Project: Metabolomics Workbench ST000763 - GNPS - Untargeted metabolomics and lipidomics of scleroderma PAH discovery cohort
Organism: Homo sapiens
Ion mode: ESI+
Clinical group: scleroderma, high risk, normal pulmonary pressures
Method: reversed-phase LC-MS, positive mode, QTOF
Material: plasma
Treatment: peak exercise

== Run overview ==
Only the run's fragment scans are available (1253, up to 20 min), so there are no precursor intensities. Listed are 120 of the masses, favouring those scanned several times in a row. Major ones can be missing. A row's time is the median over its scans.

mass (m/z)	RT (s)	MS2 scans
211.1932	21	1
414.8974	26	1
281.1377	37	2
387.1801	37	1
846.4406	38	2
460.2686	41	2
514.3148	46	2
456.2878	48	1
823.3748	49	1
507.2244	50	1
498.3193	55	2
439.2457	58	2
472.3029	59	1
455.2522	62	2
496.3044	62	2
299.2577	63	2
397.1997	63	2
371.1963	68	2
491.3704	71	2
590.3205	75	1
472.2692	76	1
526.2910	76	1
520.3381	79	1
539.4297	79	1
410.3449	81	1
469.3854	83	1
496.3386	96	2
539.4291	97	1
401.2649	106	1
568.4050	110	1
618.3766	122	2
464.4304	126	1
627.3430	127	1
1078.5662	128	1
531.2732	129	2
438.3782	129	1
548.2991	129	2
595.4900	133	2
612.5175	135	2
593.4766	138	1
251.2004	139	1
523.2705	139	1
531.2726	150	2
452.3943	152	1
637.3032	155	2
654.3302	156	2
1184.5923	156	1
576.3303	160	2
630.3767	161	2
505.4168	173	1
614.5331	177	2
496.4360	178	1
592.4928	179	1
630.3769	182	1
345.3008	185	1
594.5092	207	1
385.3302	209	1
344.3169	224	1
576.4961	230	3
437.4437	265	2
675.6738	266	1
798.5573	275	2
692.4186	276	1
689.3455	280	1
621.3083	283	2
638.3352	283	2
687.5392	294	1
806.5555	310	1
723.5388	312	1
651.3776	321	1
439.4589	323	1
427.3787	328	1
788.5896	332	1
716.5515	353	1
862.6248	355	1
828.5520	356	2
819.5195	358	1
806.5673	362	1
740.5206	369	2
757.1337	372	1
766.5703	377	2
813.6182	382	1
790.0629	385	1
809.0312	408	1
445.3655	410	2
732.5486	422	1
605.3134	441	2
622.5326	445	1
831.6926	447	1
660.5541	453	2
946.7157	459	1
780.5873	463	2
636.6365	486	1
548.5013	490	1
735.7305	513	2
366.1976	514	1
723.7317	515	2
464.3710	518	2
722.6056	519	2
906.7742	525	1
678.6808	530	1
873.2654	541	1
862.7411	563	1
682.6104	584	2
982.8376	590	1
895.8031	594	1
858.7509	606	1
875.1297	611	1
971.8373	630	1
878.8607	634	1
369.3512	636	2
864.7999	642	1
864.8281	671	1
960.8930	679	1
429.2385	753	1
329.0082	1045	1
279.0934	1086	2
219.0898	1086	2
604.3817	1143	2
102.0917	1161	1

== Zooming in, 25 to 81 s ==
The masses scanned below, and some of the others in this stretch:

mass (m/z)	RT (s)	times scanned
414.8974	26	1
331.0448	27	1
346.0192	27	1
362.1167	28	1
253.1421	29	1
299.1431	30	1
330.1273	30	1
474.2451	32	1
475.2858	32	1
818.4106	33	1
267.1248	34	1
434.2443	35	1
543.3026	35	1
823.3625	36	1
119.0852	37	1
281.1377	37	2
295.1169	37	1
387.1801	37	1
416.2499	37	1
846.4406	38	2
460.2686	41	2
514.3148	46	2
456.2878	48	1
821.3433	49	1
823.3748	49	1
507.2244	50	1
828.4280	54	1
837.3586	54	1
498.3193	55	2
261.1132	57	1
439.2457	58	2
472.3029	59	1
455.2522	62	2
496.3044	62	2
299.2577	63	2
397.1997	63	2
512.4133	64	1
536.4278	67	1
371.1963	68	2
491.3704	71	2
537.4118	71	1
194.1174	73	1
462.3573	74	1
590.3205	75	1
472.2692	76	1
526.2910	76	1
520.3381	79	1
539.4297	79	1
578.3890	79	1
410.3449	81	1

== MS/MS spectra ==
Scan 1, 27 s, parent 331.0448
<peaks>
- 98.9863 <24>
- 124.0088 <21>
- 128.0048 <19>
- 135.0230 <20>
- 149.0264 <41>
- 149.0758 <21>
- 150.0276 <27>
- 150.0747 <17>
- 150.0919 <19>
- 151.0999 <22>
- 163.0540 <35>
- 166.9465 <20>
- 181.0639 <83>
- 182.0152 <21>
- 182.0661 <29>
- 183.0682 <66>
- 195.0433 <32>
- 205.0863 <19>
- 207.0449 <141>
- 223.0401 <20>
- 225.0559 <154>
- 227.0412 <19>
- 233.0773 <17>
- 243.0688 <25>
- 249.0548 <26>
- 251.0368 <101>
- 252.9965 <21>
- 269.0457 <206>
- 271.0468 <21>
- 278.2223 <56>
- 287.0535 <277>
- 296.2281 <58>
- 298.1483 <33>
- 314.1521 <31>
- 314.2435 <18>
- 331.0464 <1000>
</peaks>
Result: Ion formula probably C16H11O8+.

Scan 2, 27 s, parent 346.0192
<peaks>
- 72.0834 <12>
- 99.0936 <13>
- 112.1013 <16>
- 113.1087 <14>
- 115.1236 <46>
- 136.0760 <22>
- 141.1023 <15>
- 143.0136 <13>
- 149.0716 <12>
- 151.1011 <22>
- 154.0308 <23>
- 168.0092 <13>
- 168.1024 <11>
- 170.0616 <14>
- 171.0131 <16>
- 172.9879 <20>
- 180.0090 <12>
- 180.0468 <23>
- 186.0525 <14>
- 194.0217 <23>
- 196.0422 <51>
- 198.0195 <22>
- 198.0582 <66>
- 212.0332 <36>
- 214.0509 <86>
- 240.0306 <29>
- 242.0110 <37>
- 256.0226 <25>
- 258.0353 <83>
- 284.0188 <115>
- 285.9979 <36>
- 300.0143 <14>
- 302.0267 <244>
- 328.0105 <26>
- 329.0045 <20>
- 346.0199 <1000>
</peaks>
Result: Reads as metal adduct ion. (p = 0.65)

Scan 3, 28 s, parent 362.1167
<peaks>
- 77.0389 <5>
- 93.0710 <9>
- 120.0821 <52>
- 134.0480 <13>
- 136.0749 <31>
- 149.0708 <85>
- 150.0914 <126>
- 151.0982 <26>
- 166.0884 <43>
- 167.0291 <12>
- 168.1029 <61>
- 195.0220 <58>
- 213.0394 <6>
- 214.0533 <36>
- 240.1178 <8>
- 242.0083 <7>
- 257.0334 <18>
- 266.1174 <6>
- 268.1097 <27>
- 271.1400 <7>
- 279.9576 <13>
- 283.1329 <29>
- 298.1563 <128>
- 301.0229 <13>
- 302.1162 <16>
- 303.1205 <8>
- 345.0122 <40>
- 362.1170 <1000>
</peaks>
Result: Likely Omeprazole sulfone, COc1ccc2nc(S(=O)(=O)Cc3ncc(C)c(OC)c3C)[nH]c2c1 (C17H19N3O4S, [M+H]+). (p = 0.86). Likely class: Benzimidazoles.
Peak assignments: 77.0389 = C6H5+ phenyl; 93.0710 = C7H9+; 149.0708 = C8H9N2O+ from *c1nc2ccc(OC)cc2[nH]1; 150.0914 = C9H12NO+ from *Cc1ncc(C)c(OC)c1C; 168.1029 = C9H14NO2+; 195.0220 = C8H7N2O2S+; 214.0533 = C9H12NO3S+ from *S(=O)(=O)Cc1ncc(C)c(OC)c1C; 266.1174 = C17H16NO2+ (loss of H4N2O2S); 283.1329 = C16H17N3O2+•; 298.1563 = C17H20N3O2+ (loss of O2S); 362.1170 = C17H20N3O4S+ (precursor)
Candidates for C17H19N3O4S [M+H]+, with the chance of each: Omeprazole sulfone, COc1ccc2nc(S(=O)(=O)Cc3ncc(C)c(OC)c3C)[nH]c2c1 (0.86); something else (0.14)

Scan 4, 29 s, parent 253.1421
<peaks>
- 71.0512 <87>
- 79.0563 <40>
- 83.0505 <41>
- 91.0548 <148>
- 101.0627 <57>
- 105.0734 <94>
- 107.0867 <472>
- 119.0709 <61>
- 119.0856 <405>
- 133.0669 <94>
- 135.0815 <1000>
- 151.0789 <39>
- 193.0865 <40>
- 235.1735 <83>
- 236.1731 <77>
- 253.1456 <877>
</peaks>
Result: Fragments with one fitting formula: 119.0856 C9H11+, 119.0709 C5H11O3+, 91.0548 C7H7+.

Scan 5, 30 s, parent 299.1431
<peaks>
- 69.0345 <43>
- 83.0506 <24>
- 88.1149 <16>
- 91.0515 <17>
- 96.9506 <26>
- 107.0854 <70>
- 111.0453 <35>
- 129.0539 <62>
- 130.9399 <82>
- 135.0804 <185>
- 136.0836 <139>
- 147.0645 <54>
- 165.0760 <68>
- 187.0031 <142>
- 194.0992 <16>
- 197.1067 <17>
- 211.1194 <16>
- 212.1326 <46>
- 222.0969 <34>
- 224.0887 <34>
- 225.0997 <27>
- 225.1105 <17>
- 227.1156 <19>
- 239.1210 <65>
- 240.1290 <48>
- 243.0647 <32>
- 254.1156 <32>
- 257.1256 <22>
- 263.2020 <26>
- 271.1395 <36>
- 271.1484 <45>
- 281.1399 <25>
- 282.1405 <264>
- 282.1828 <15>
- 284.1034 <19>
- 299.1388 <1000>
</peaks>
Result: Losses from the precursor: CO to 271.1484. Fragments with one fitting formula: 107.0854 C8H11+, 69.0345 C4H5O+.

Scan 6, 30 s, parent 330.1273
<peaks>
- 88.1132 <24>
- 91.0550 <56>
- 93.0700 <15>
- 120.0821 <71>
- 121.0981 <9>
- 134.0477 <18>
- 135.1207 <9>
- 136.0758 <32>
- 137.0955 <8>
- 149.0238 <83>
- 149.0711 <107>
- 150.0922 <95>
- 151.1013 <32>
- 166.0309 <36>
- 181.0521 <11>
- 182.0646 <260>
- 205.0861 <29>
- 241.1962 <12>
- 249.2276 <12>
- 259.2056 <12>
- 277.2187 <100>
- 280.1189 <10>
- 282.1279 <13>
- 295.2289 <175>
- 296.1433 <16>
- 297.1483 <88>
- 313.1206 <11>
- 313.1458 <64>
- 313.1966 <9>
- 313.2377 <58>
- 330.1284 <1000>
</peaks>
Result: Fragments with one fitting formula: 150.0922 C9H12NO+, 93.0700 C7H9+, 91.0550 C7H7+.

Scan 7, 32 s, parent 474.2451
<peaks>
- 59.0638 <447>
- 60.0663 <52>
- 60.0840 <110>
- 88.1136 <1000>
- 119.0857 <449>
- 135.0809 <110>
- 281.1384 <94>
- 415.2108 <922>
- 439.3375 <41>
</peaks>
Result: Fragments with one fitting formula: 135.0809 C9H11O+, 119.0857 C9H11+.

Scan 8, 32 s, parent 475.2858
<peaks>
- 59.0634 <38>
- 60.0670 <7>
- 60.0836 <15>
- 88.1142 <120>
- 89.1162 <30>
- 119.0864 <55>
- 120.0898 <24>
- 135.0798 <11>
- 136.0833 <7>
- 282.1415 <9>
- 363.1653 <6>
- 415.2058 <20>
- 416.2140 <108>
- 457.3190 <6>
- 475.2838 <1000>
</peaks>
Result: Losses from the precursor: C3H9N to 416.2140. Fragments with one fitting formula: 119.0864 C9H11+.

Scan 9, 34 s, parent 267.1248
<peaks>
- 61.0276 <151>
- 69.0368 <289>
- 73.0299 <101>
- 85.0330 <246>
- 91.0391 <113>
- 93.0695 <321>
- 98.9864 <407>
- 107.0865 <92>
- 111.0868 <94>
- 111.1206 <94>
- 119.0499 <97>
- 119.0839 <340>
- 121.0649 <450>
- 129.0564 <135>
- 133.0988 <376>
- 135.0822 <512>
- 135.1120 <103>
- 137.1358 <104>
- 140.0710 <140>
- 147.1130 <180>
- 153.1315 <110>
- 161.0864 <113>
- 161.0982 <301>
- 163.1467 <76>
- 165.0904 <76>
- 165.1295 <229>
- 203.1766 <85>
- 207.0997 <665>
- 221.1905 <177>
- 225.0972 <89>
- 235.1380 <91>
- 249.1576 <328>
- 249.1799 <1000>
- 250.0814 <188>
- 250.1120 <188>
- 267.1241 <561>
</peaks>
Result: Fragments with one fitting formula: 107.0865 C8H11+, 93.0695 C7H9+, 91.0391 C3H7O3+.

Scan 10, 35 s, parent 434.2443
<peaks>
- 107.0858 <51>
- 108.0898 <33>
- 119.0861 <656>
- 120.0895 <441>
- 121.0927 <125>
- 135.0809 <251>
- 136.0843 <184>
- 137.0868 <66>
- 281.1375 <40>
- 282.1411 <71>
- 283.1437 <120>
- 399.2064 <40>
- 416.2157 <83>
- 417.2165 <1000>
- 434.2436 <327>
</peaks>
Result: Ion formula probably C26H32N3O3+. A better scan would help confirm this. (p = 0.73).
Peak assignments: 107.0858 = C8H11+; 119.0861 = C9H11+; 135.0809 = C9H11O+; 283.1437 = C17H19N2O2+; 399.2064 = C26H27N2O2+ (loss of H2O + NH3); 417.2165 = C26H29N2O3+ (loss of NH3); 434.2436 = C26H32N3O3+ (precursor)

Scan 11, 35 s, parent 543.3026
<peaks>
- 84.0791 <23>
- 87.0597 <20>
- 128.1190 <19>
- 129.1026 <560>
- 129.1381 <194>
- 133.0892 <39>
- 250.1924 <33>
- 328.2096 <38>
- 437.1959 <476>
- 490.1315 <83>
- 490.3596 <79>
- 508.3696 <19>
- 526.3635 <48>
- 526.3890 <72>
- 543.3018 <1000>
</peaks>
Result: Fragments with one fitting formula: 129.1381 C7H17N2+, 129.1026 C6H13N2O+.

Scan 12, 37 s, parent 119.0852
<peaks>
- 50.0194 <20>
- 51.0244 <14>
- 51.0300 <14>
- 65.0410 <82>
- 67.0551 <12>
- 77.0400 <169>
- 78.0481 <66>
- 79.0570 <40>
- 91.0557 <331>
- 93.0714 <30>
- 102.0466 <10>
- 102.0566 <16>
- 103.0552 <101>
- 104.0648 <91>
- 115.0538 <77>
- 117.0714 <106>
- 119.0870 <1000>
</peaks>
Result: Ion formula C9H11+; adduct and structure open. Possibly formed in the source.

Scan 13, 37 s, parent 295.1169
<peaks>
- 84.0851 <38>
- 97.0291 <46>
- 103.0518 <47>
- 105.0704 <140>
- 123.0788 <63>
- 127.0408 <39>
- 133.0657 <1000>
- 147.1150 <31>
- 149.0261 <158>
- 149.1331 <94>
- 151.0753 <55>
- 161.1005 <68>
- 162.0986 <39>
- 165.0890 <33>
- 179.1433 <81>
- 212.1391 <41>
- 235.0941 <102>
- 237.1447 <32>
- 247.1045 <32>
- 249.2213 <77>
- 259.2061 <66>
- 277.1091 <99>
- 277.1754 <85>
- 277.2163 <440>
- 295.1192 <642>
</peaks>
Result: Ion formula C15H19O6+; adduct and structure open. A better scan would help confirm this. (p = 0.96).
Peak assignments: 97.0291 = C5H5O2+; 105.0704 = C8H9+; 133.0657 = C9H9O+; 149.1331 = C11H17+; 151.0753 = C9H11O2+; 179.1433 = C12H19O+; 277.1091 = C15H17O5+ (loss of H2O); 295.1192 = C15H19O6+ (precursor)

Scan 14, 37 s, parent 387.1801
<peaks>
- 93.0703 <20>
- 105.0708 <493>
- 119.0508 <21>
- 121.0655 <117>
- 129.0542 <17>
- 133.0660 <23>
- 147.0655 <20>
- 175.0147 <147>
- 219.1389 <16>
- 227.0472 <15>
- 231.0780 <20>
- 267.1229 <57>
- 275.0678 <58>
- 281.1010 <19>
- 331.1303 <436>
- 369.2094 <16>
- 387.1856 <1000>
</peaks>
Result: Fragments with one fitting formula: 121.0655 C8H9O+, 105.0708 C8H9+.

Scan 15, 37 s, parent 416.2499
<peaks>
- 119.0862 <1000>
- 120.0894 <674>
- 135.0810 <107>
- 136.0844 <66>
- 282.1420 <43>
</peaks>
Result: Fragments with one fitting formula: 135.0810 C9H11O+, 119.0862 C9H11+.

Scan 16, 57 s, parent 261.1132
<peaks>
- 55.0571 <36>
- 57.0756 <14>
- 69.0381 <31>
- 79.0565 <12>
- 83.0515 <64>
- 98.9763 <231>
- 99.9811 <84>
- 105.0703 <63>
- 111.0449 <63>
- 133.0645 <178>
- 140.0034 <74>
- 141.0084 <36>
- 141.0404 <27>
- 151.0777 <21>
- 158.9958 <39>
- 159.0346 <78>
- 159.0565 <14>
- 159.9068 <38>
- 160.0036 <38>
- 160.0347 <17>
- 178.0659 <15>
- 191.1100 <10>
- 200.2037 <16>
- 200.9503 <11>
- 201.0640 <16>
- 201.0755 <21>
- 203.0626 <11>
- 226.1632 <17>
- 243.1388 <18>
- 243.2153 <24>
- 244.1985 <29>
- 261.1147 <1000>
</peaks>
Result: Fragments with one fitting formula: 111.0449 C6H7O2+, 105.0703 C8H9+.

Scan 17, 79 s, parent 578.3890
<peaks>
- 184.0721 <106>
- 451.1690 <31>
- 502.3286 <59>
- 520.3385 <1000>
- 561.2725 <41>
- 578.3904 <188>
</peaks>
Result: Not annotated.

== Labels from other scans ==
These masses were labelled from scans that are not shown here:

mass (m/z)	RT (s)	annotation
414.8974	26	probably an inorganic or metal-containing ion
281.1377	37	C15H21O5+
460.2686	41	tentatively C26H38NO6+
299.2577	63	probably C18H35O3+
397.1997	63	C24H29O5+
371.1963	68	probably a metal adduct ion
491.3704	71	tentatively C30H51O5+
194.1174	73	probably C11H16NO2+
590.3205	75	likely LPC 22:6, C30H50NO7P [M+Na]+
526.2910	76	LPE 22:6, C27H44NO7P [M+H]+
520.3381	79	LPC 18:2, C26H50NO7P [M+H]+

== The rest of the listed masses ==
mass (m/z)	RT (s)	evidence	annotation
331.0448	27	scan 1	tentatively C16H11O8+
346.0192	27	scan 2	probably a metal adduct ion
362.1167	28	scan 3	likely Omeprazole sulfone, C17H19N3O4S [M+H]+
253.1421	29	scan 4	not assigned
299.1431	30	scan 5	not assigned
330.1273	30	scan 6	not assigned
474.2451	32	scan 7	not assigned
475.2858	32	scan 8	not assigned
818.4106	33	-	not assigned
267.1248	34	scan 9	not assigned
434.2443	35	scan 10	tentatively C26H32N3O3+
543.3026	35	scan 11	not assigned
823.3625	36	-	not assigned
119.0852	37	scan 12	probably C9H11+
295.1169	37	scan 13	probably C15H19O6+
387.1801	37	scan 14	not assigned
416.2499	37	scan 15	not assigned
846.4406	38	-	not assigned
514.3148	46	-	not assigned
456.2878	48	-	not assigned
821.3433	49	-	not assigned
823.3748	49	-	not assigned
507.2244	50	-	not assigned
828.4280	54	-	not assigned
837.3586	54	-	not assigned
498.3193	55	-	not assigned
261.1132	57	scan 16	not assigned
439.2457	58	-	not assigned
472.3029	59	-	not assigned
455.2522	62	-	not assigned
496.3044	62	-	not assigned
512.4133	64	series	probably an ethoxylated polymer, in a series 44.026 Da apart in neutral mass
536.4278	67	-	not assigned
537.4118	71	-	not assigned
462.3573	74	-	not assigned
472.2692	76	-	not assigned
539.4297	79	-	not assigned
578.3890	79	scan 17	not assigned
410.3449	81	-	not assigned